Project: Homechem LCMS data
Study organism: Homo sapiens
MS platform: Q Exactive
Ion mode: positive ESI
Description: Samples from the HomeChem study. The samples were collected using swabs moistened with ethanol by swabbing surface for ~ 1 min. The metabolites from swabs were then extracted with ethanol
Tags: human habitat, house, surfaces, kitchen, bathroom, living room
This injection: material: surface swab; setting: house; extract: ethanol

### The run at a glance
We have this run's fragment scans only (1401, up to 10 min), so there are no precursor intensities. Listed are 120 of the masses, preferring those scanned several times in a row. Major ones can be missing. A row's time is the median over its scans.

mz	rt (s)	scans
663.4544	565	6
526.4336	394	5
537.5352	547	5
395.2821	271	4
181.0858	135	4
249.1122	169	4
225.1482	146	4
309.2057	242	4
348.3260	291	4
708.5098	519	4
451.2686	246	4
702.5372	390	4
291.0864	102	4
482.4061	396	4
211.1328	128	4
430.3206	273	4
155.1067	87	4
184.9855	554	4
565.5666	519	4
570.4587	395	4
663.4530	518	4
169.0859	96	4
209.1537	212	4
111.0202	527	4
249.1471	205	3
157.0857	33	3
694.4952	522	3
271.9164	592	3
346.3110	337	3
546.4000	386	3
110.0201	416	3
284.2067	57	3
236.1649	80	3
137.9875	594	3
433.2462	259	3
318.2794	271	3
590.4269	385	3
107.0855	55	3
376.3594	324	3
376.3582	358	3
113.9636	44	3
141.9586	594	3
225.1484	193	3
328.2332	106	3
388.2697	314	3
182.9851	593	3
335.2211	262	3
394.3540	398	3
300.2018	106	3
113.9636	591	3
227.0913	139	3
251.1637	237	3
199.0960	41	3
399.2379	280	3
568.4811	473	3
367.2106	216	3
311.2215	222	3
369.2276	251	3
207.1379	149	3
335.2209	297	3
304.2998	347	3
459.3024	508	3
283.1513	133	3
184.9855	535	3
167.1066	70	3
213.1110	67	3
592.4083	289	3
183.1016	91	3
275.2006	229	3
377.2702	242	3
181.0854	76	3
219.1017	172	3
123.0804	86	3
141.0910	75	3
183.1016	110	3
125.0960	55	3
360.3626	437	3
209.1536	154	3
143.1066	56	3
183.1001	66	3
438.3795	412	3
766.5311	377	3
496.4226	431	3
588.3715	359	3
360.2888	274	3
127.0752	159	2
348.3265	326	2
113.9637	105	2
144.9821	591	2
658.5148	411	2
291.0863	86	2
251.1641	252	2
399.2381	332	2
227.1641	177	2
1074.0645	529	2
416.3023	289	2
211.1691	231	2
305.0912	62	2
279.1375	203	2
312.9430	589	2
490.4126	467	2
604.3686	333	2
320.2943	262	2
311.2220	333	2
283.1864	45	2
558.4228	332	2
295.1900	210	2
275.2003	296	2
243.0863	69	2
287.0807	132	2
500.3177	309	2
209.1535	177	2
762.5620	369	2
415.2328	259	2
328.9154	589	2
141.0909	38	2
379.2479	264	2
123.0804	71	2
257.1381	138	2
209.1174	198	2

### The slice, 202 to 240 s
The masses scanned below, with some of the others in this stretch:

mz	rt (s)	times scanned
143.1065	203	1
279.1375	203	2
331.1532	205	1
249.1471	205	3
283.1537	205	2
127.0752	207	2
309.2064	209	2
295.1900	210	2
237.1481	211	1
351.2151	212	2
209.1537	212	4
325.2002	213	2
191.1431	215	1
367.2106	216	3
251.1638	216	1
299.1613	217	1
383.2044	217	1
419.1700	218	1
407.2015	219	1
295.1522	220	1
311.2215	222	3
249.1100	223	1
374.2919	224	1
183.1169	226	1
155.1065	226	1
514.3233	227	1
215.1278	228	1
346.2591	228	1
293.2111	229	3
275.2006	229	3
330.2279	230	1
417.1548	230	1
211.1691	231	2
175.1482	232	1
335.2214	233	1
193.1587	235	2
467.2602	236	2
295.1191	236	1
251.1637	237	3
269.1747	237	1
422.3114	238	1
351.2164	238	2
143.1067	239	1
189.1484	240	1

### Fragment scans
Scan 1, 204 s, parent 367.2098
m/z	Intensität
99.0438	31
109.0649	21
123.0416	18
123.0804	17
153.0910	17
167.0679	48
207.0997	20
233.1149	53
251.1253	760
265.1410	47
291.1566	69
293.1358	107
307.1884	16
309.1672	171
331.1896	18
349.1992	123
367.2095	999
Ion C18H32NaO6+, likely [M+Na]+ of C18H32O6; structure open. (p = 0.87).
Assigned peaks: 99.0438 = C5H7O2+ | 167.0679 = C7H12NaO3+ | 233.1149 = C12H18NaO3+ | 251.1253 = C12H20NaO4+ | 265.1410 = C13H22NaO4+ | 291.1566 = C15H24NaO4+ loss of C3H8O2 | 293.1358 = C14H22NaO5+ loss of C4H10O | 309.1672 = C15H26NaO5+ loss of C3H6O | 349.1992 = C18H30NaO5+ loss of H2O | 367.2095 = C18H32NaO6+ precursor

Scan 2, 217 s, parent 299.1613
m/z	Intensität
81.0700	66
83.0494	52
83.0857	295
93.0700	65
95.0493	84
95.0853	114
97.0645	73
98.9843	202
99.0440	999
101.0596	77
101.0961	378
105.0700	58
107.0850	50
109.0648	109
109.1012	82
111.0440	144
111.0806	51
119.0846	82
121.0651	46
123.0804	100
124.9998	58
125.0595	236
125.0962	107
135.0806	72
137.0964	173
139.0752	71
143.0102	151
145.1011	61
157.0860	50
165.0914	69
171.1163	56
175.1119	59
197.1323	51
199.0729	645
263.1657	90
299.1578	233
[M+H]+ of C12H27O6P; probably Bis(2-butoxyethyl) hydrogen phosphate, CCCCOCCOP(=O)(O)OCCOCCCC or a near isomer. (p = 0.78). Likely class: Organic phosphoric acids and derivatives.
Ranked candidates for C12H27O6P [M+H]+: Bis(2-butoxyethyl) hydrogen phosphate, CCCCOCCOP(=O)(O)OCCOCCCC, p=42% | something else, p=58%
Assigned peaks: 81.0700 = C6H9+ | 83.0494 = C5H7O+ | 83.0857 = C6H11+ | 93.0700 = C7H9+ | 95.0493 = C6H7O+ | 95.0853 = C7H11+ | 97.0645 = C6H9O+ | 98.9843 = H4O4P+ | 99.0440 = C5H7O2+ | 101.0596 = C5H9O2+ | 101.0961 = C6H13O+ | 105.0700 = C8H9+ | 107.0850 = C8H11+ | 109.0648 = C7H9O+ | 109.1012 = C8H13+ | 111.0440 = C6H7O2+ | 111.0806 = C7H11O+ | 119.0846 = C9H11+ | 121.0651 = C8H9O+ | 123.0804 = C8H11O+ | 124.9998 = C2H6O4P+ | 125.0595 = C7H9O2+ | 125.0962 = C8H13O+ | 135.0806 = C9H11O+ | 137.0964 = C9H13O+ | 139.0752 = C8H11O2+ | 143.0102 = C2H8O5P+ | 145.1011 = C11H13+ | 157.0860 = C8H13O3+ | 165.0914 = C10H13O2+ | 199.0729 = C6H16O5P+

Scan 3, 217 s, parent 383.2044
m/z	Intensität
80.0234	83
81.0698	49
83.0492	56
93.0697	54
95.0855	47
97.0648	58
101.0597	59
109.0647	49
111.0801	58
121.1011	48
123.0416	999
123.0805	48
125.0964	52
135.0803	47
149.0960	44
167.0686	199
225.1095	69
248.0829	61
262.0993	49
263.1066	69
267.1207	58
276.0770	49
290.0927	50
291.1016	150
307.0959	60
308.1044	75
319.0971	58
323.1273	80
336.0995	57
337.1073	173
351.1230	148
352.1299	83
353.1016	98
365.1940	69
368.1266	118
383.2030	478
Ion C18H32NaO7+, likely [M+Na]+ of C18H32O7; structure open. Another ion of the same compound would help confirm this. (p = 0.74).
Assigned peaks: 81.0698 = C6H9+ | 83.0492 = C5H7O+ | 93.0697 = C7H9+ | 95.0855 = C7H11+ | 97.0648 = C6H9O+ | 101.0597 = C5H9O2+ | 109.0647 = C7H9O+ | 111.0801 = C7H11O+ | 121.1011 = C9H13+ | 123.0416 = C5H8NaO2+ | 123.0805 = C8H11O+ | 125.0964 = C8H13O+ | 135.0803 = C9H11O+ | 149.0960 = C10H13O+ | 167.0686 = C7H12NaO3+ | 225.1095 = C10H18NaO4+ | 267.1207 = C12H20NaO5+ | 365.1940 = C18H30NaO6+ loss of H2O | 383.2030 = C18H32NaO7+ precursor

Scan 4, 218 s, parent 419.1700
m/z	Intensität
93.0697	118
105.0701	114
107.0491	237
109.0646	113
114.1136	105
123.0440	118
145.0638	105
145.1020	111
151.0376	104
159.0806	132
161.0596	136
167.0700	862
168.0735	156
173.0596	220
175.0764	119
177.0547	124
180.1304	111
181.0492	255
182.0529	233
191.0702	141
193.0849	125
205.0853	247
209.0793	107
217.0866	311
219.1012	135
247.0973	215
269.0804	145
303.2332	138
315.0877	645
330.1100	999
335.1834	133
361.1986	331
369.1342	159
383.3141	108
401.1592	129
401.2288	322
[M+H]+ of C22H26O8; best candidate, uncertain: syringaresinol, COc1cc(C2OCC3C(c4cc(OC)c(O)c(OC)c4)OCC23)cc(OC)c1O. (p = 0.53).
Ranked candidates for C22H26O8 [M+H]+: syringaresinol, COc1cc(C2OCC3C(c4cc(OC)c(O)c(OC)c4)OCC23)cc(OC)c1O, p=53% | something else, p=47%
Assigned peaks: 93.0697 = C7H9+ | 105.0701 = C8H9+ | 107.0491 = C7H7O+ | 109.0646 = C7H9O+ | 123.0440 = C7H7O2+ | 145.0638 = C10H9O+ | 145.1020 = C11H13+ | 159.0806 = C11H11O+ | 161.0596 = C10H9O2+ | 167.0700 = C9H11O3+ | 173.0596 = C11H9O2+ | 177.0547 = C10H9O3+ | 181.0492 = C9H9O4+ | 191.0702 = C11H11O3+ | 205.0853 = C12H13O3+ | 217.0866 = C13H13O3+ | 219.1012 = C13H15O3+ | 247.0973 = C14H15O4+ | 269.0804 = C16H13O4+ | 330.1100 = C18H18O6+• | 369.1342 = C21H21O6+ | 401.1592 = C22H25O7+ loss of H2O

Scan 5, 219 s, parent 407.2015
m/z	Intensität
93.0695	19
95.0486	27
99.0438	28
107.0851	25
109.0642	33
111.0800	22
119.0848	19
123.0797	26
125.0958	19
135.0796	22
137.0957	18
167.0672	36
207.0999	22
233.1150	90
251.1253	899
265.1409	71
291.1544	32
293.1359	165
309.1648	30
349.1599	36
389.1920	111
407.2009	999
Losses from the precursor: H2O to 389.1920. Formula: undetermined. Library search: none.

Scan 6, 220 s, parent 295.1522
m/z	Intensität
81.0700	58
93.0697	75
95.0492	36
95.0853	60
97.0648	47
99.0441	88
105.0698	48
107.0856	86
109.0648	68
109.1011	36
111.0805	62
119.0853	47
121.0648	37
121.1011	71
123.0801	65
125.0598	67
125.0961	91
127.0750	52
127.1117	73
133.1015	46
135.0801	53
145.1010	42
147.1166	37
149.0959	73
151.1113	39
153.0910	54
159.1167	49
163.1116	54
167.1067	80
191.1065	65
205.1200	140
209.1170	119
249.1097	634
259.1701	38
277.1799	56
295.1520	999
Best ion formula, uncertain: C14H24NaO5+. Another ion of the same compound would help confirm this. (p = 0.75).
Assigned peaks: 81.0700 = C6H9+ | 93.0697 = C7H9+ | 95.0492 = C6H7O+ | 95.0853 = C7H11+ | 97.0648 = C6H9O+ | 99.0441 = C5H7O2+ | 105.0698 = C8H9+ | 107.0856 = C8H11+ | 109.0648 = C7H9O+ | 109.1011 = C8H13+ | 111.0805 = C7H11O+ | 119.0853 = C9H11+ | 121.0648 = C8H9O+ | 121.1011 = C9H13+ | 123.0801 = C8H11O+ | 125.0598 = C7H9O2+ | 125.0961 = C8H13O+ | 127.0750 = C7H11O2+ | 127.1117 = C8H15O+ | 133.1015 = C10H13+ | 135.0801 = C9H11O+ | 145.1010 = C11H13+ | 147.1166 = C11H15+ | 149.0959 = C10H13O+ | 151.1113 = C10H15O+ | 153.0910 = C9H13O2+ | 159.1167 = C12H15+ | 163.1116 = C11H15O+ | 167.1067 = C10H15O2+ | 191.1065 = C12H15O2+ | 205.1200 = C11H18NaO2+ loss of C3H6O3 | 209.1170 = C12H17O3+ | 249.1097 = C12H18NaO4+ loss of C2H6O | 295.1520 = C14H24NaO5+ precursor

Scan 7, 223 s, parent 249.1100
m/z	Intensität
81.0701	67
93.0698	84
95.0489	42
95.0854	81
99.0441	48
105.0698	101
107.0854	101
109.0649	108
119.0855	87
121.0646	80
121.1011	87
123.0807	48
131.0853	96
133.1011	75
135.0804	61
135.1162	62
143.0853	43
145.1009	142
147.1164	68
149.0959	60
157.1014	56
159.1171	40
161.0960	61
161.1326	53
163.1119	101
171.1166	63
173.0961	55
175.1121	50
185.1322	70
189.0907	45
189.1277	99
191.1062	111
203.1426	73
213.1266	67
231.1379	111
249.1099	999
Ion C12H18NaO4+, likely [M+Na]+ of C12H18O4; structure open. Another ion of the same compound would help confirm this. (p = 0.89).
Assigned peaks: 81.0701 = C6H9+ | 93.0698 = C7H9+ | 95.0489 = C6H7O+ | 95.0854 = C7H11+ | 99.0441 = C5H7O2+ | 105.0698 = C8H9+ | 107.0854 = C8H11+ | 109.0649 = C7H9O+ | 119.0855 = C9H11+ | 121.0646 = C8H9O+ | 121.1011 = C9H13+ | 123.0807 = C8H11O+ | 131.0853 = C10H11+ | 133.1011 = C10H13+ | 135.0804 = C9H11O+ | 135.1162 = C10H15+ | 143.0853 = C11H11+ | 145.1009 = C11H13+ | 147.1164 = C11H15+ | 149.0959 = C10H13O+ | 157.1014 = C12H13+ | 161.0960 = C11H13O+ | 163.1119 = C11H15O+ loss of CH3NaO3 | 173.0961 = C12H13O+ | 175.1121 = C12H15O+ | 189.0907 = C12H13O2+ | 191.1062 = C12H15O2+ | 249.1099 = C12H18NaO4+ precursor

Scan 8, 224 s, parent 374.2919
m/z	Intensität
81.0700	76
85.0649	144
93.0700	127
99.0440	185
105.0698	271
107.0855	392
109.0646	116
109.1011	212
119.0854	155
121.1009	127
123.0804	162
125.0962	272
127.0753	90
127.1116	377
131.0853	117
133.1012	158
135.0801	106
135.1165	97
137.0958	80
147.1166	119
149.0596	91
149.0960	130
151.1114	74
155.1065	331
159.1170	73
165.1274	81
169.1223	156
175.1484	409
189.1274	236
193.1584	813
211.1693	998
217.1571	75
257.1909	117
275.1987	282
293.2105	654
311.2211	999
Low-mass fragments fit 169.1223 C10H17O2+, 165.1274 C11H17O+, 159.1170 C12H15+, 155.1065 C9H15O2+, 151.1114 C10H15O+, 149.0960 C10H13O+, 147.1166 C11H15+, 137.0958 C9H13O+, 135.1165 C10H15+, 135.0801 C9H11O+, 133.1012 C10H13+, 131.0853 C10H11+, 127.1116 C8H15O+, 127.0753 C7H11O2+, 125.0962 C8H13O+, 123.0804 C8H11O+, 121.1009 C9H13+, 119.0854 C9H11+, 109.1011 C8H13+, 109.0646 C7H9O+, 107.0855 C8H11+, 105.0698 C8H9+, 99.0440 C5H7O2+, 93.0700 C7H9+, 85.0649 C5H9O+, 81.0700 C6H9+. Formula: undetermined. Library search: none.

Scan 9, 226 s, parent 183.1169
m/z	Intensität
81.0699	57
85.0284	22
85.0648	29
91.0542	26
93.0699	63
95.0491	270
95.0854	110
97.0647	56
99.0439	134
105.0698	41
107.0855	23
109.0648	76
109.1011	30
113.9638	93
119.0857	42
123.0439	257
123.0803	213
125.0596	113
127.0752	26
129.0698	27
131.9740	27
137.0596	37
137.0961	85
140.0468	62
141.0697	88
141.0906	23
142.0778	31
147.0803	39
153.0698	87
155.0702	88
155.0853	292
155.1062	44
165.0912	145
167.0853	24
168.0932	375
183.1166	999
Best ion formula, uncertain: C14H15+.

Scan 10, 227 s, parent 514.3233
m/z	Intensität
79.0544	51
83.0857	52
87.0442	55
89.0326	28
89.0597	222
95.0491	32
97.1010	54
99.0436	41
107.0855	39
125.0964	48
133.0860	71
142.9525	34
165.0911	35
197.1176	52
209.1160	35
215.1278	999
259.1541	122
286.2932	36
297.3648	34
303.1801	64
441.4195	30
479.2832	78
Ion C23H48NO11+, likely [M+NH4]+ of C23H44O11; structure open. (p = 0.78).
Assigned peaks: 79.0544 = C6H7+ | 83.0857 = C6H11+ | 87.0442 = C4H7O2+ | 89.0597 = C4H9O2+ | 97.1010 = C7H13+ | 99.0436 = C5H7O2+ | 125.0964 = C8H13O+ | 133.0860 = C6H13O3+ | 197.1176 = C11H17O3+ | 215.1278 = C11H19O4+ | 259.1541 = C13H23O5+ | 479.2832 = C23H43O10+ loss of H2O + NH3

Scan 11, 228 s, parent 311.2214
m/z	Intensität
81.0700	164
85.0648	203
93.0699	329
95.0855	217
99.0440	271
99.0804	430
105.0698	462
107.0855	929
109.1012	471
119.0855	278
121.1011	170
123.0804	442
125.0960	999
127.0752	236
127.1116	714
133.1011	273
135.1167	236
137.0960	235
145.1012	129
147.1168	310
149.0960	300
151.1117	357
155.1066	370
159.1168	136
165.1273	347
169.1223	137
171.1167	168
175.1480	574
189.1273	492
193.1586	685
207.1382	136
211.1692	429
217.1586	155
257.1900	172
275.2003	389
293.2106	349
Ion formula C18H31O4+; adduct and structure open. (p = 1.00).
Assigned peaks: 81.0700 = C6H9+ | 85.0648 = C5H9O+ | 93.0699 = C7H9+ | 95.0855 = C7H11+ | 99.0440 = C5H7O2+ | 99.0804 = C6H11O+ | 105.0698 = C8H9+ | 107.0855 = C8H11+ | 109.1012 = C8H13+ | 119.0855 = C9H11+ | 121.1011 = C9H13+ | 123.0804 = C8H11O+ | 125.0960 = C8H13O+ | 127.0752 = C7H11O2+ | 127.1116 = C8H15O+ | 133.1011 = C10H13+ | 135.1167 = C10H15+ | 137.0960 = C9H13O+ | 145.1012 = C11H13+ | 147.1168 = C11H15+ | 149.0960 = C10H13O+ | 151.1117 = C10H15O+ | 155.1066 = C9H15O2+ | 159.1168 = C12H15+ | 165.1273 = C11H17O+ | 169.1223 = C10H17O2+ | 171.1167 = C13H15+ | 175.1480 = C13H19+ | 193.1586 = C13H21O+ | 207.1382 = C13H19O2+ | 211.1692 = C13H23O2+ | 217.1586 = C15H21O+ | 257.1900 = C18H25O+ loss of 3 H2O | 275.2003 = C18H27O2+ loss of 2 H2O | 293.2106 = C18H29O3+ loss of H2O

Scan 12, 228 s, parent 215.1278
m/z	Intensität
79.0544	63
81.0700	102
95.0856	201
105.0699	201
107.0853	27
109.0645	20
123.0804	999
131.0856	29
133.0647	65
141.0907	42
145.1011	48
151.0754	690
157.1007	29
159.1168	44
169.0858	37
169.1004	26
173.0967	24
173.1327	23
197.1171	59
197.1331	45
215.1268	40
Ion formula C11H19O4+; adduct and structure open. (p = 1.00).
Assigned peaks: 79.0544 = C6H7+ | 81.0700 = C6H9+ | 95.0856 = C7H11+ | 105.0699 = C8H9+ | 123.0804 = C8H11O+ loss of C3H8O3 | 133.0647 = C9H9O+ | 141.0907 = C8H13O2+ loss of C3H6O2 | 151.0754 = C9H11O2+ | 197.1171 = C11H17O3+ loss of H2O | 215.1268 = C11H19O4+ precursor

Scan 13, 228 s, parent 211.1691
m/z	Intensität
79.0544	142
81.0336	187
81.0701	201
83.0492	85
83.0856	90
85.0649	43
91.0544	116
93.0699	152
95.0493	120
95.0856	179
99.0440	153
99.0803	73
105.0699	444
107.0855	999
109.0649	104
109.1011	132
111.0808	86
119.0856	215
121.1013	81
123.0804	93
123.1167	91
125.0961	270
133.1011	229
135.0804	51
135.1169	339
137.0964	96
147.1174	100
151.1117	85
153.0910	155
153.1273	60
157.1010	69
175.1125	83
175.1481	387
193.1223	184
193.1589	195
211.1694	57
Ion formula C13H23O2+; adduct and structure open. (p = 1.00).
Assigned peaks: 79.0544 = C6H7+ | 81.0336 = C5H5O+ | 81.0701 = C6H9+ | 83.0492 = C5H7O+ | 83.0856 = C6H11+ | 85.0649 = C5H9O+ | 91.0544 = C7H7+ | 93.0699 = C7H9+ | 95.0493 = C6H7O+ | 95.0856 = C7H11+ | 99.0440 = C5H7O2+ | 99.0803 = C6H11O+ | 105.0699 = C8H9+ | 107.0855 = C8H11+ | 109.0649 = C7H9O+ | 109.1011 = C8H13+ | 111.0808 = C7H11O+ | 121.1013 = C9H13+ loss of C4H10O2 | 123.0804 = C8H11O+ loss of C5H12O | 123.1167 = C9H15+ loss of C4H8O2 | 125.0961 = C8H13O+ loss of C5H10O | 133.1011 = C10H13+ | 135.1169 = C10H15+ loss of C3H8O2 | 137.0964 = C9H13O+ loss of C4H10O | 147.1174 = C11H15+ | 151.1117 = C10H15O+ loss of C3H8O | 153.0910 = C9H13O2+ loss of C4H10 | 153.1273 = C10H17O+ loss of C3H6O | 175.1481 = C13H19+ loss of 2 H2O | 193.1589 = C13H21O+ loss of H2O | 211.1694 = C13H23O2+ precursor

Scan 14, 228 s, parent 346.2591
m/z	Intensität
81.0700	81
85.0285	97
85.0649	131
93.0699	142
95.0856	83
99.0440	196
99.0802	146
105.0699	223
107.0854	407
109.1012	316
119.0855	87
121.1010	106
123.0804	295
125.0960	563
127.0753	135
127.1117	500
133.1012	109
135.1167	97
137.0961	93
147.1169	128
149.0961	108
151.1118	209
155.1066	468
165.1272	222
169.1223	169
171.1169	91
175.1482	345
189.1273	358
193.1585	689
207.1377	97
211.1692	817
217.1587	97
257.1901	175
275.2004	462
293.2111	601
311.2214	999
Ion C18H36NO5+, likely [M+NH4]+ of C18H32O5; structure open. (p = 0.91).
Assigned peaks: 81.0700 = C6H9+ | 85.0285 = C4H5O2+ | 85.0649 = C5H9O+ | 93.0699 = C7H9+ | 95.0856 = C7H11+ | 99.0440 = C5H7O2+ | 99.0802 = C6H11O+ | 105.0699 = C8H9+ | 107.0854 = C8H11+ | 109.1012 = C8H13+ | 119.0855 = C9H11+ | 121.1010 = C9H13+ | 123.0804 = C8H11O+ | 125.0960 = C8H13O+ | 127.0753 = C7H11O2+ | 127.1117 = C8H15O+ | 133.1012 = C10H13+ | 135.1167 = C10H15+ | 137.0961 = C9H13O+ | 147.1169 = C11H15+ | 149.0961 = C10H13O+ | 151.1118 = C10H15O+ | 155.1066 = C9H15O2+ | 165.1272 = C11H17O+ | 169.1223 = C10H17O2+ | 171.1169 = C13H15+ | 175.1482 = C13H19+ | 189.1273 = C13H17O+ | 211.1692 = C13H23O2+ | 217.1587 = C15H21O+ | 257.1901 = C18H25O+ | 275.2004 = C18H27O2+ | 293.2111 = C18H29O3+ loss of 2 H2O + NH3 | 311.2214 = C18H31O4+ loss of H2O + NH3

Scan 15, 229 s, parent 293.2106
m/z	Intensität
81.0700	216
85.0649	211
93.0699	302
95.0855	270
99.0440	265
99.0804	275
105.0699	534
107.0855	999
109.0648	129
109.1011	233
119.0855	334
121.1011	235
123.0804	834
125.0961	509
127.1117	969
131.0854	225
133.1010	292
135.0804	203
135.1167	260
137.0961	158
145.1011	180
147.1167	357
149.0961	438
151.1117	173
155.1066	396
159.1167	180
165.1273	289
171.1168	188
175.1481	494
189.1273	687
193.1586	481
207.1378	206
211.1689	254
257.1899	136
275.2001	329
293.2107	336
Ion formula C18H29O3+; adduct and structure open. (p = 1.00).
Assigned peaks: 81.0700 = C6H9+ | 85.0649 = C5H9O+ | 93.0699 = C7H9+ | 95.0855 = C7H11+ | 99.0440 = C5H7O2+ | 99.0804 = C6H11O+ | 105.0699 = C8H9+ | 107.0855 = C8H11+ | 109.0648 = C7H9O+ | 109.1011 = C8H13+ | 119.0855 = C9H11+ | 121.1011 = C9H13+ | 123.0804 = C8H11O+ | 125.0961 = C8H13O+ | 127.1117 = C8H15O+ | 131.0854 = C10H11+ | 133.1010 = C10H13+ | 135.0804 = C9H11O+ | 135.1167 = C10H15+ | 137.0961 = C9H13O+ | 145.1011 = C11H13+ | 147.1167 = C11H15+ | 149.0961 = C10H13O+ | 151.1117 = C10H15O+ | 155.1066 = C9H15O2+ | 159.1167 = C12H15+ | 165.1273 = C11H17O+ | 175.1481 = C13H19+ | 189.1273 = C13H17O+ | 193.1586 = C13H21O+ | 207.1378 = C13H19O2+ loss of C5H10O | 211.1689 = C13H23O2+ loss of C5H6O | 257.1899 = C18H25O+ loss of 2 H2O | 275.2001 = C18H27O2+ loss of H2O | 293.2107 = C18H29O3+ precursor

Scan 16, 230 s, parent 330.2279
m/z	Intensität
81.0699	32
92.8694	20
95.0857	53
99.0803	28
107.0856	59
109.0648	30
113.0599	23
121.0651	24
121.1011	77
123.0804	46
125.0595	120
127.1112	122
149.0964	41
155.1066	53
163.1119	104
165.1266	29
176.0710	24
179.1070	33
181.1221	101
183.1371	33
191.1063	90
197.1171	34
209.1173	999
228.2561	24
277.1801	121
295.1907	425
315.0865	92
Ion C17H32NO5+, likely [M+NH4]+ of C17H28O5; structure open. Some main peaks are unassigned, so the spectrum may be mixed.

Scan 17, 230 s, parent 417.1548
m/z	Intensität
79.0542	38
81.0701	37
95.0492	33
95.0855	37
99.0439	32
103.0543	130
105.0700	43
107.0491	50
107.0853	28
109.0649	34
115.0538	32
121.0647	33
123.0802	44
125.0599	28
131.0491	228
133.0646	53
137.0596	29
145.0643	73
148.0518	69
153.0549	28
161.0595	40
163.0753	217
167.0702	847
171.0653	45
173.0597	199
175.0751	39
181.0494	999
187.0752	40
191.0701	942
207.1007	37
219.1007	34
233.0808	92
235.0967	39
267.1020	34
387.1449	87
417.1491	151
Ion formula C22H25O8+; adduct and structure open. (p = 0.97).
Assigned peaks: 103.0543 = C8H7+ | 105.0700 = C8H9+ | 107.0491 = C7H7O+ | 123.0802 = C8H11O+ | 131.0491 = C9H7O+ | 133.0646 = C9H9O+ | 145.0643 = C10H9O+ | 163.0753 = C10H11O2+ | 167.0702 = C9H11O3+ | 171.0653 = C8H11O4+ | 173.0597 = C11H9O2+ | 181.0494 = C9H9O4+ | 187.0752 = C12H11O2+ | 191.0701 = C11H11O3+ | 233.0808 = C13H13O4+ | 387.1449 = C21H23O7+ loss of CH2O

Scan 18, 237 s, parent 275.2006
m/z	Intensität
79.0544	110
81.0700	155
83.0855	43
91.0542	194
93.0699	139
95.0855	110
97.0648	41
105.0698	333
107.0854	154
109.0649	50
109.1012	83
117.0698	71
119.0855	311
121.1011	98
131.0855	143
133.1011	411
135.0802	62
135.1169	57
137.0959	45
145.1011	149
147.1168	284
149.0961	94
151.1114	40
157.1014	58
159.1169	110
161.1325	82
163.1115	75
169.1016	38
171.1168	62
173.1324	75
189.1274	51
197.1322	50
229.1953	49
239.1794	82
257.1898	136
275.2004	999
Ion formula C18H27O2+; adduct and structure open. (p = 1.00). Likely class: Fatty Acyls.
Assigned peaks: 79.0544 = C6H7+ | 81.0700 = C6H9+ | 83.0855 = C6H11+ | 91.0542 = C7H7+ | 93.0699 = C7H9+ | 95.0855 = C7H11+ | 97.0648 = C6H9O+ | 105.0698 = C8H9+ | 107.0854 = C8H11+ | 109.0649 = C7H9O+ | 109.1012 = C8H13+ | 117.0698 = C9H9+ | 119.0855 = C9H11+ | 121.1011 = C9H13+ | 131.0855 = C10H11+ | 133.1011 = C10H13+ | 135.0802 = C9H11O+ | 135.1169 = C10H15+ | 137.0959 = C9H13O+ | 145.1011 = C11H13+ | 147.1168 = C11H15+ | 149.0961 = C10H13O+ | 151.1114 = C10H15O+ | 157.1014 = C12H13+ | 159.1169 = C12H15+ | 161.1325 = C12H17+ | 163.1115 = C11H15O+ | 171.1168 = C13H15+ | 173.1324 = C13H17+ | 189.1274 = C13H17O+ loss of C5H10O | 197.1322 = C15H17+ | 229.1953 = C17H25+ loss of CH2O2 | 239.1794 = C18H23+ loss of 2 H2O | 257.1898 = C18H25O+ loss of H2O | 275.2004 = C18H27O2+ precursor

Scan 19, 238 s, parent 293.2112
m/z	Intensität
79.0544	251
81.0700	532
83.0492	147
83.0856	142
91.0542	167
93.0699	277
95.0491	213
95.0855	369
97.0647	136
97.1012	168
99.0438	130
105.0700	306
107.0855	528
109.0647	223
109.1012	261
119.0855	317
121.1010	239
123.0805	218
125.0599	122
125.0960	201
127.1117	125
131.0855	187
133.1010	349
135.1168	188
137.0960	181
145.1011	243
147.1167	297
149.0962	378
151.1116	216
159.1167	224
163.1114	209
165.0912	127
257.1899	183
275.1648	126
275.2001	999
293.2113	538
Ion formula C18H29O3+; adduct and structure open. (p = 1.00). Likely class: Fatty Acyls.
Assigned peaks: 79.0544 = C6H7+ | 81.0700 = C6H9+ | 83.0492 = C5H7O+ | 83.0856 = C6H11+ | 91.0542 = C7H7+ | 93.0699 = C7H9+ | 95.0491 = C6H7O+ | 95.0855 = C7H11+ | 97.0647 = C6H9O+ | 97.1012 = C7H13+ | 99.0438 = C5H7O2+ | 105.0700 = C8H9+ | 107.0855 = C8H11+ | 109.0647 = C7H9O+ | 109.1012 = C8H13+ | 119.0855 = C9H11+ | 121.1010 = C9H13+ | 123.0805 = C8H11O+ | 125.0599 = C7H9O2+ | 125.0960 = C8H13O+ | 127.1117 = C8H15O+ | 131.0855 = C10H11+ | 133.1010 = C10H13+ | 135.1168 = C10H15+ | 137.0960 = C9H13O+ | 145.1011 = C11H13+ | 147.1167 = C11H15+ | 149.0962 = C10H13O+ | 151.1116 = C10H15O+ | 159.1167 = C12H15+ | 163.1114 = C11H15O+ | 165.0912 = C10H13O2+ | 257.1899 = C18H25O+ loss of 2 H2O | 275.2001 = C18H27O2+ loss of H2O | 293.2113 = C18H29O3+ precursor

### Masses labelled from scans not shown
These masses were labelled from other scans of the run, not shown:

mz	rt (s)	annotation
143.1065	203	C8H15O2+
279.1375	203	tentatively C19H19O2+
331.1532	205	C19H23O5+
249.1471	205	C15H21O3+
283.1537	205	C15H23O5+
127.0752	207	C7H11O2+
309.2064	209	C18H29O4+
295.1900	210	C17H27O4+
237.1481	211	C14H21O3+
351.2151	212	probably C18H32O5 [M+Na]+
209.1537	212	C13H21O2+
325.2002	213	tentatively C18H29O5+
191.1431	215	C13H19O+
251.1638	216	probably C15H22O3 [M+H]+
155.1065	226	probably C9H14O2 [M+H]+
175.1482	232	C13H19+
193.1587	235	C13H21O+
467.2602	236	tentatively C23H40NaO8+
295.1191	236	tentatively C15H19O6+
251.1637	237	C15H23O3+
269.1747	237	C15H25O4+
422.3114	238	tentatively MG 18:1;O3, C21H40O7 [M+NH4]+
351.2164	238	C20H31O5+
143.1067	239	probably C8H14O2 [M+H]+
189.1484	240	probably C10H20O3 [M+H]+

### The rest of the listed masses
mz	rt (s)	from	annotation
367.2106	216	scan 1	probably C18H32O6 [M+Na]+
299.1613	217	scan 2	likely Bis(2-butoxyethyl) hydrogen phosphate or an isomer, C12H27O6P [M+H]+, usually a lab contaminant
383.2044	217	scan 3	probably C18H32O7 [M+Na]+
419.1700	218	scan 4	tentatively syringaresinol, C22H26O8 [M+H]+
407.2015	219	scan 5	not assigned
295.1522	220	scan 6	tentatively C14H24NaO5+
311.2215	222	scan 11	C18H31O4+
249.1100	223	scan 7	probably C12H18O4 [M+Na]+
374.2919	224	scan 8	not assigned
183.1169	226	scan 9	tentatively C14H15+
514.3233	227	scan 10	probably C23H44O11 [M+NH4]+
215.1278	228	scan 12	C11H19O4+
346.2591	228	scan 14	probably C18H32O5 [M+NH4]+
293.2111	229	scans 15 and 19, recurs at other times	C18H29O3+ (perhaps background, or a peak's tail)
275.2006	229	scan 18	C18H27O2+
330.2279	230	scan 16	probably C17H28O5 [M+NH4]+ (the spectrum may be mixed)
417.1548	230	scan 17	C22H25O8+
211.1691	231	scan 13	C13H23O2+
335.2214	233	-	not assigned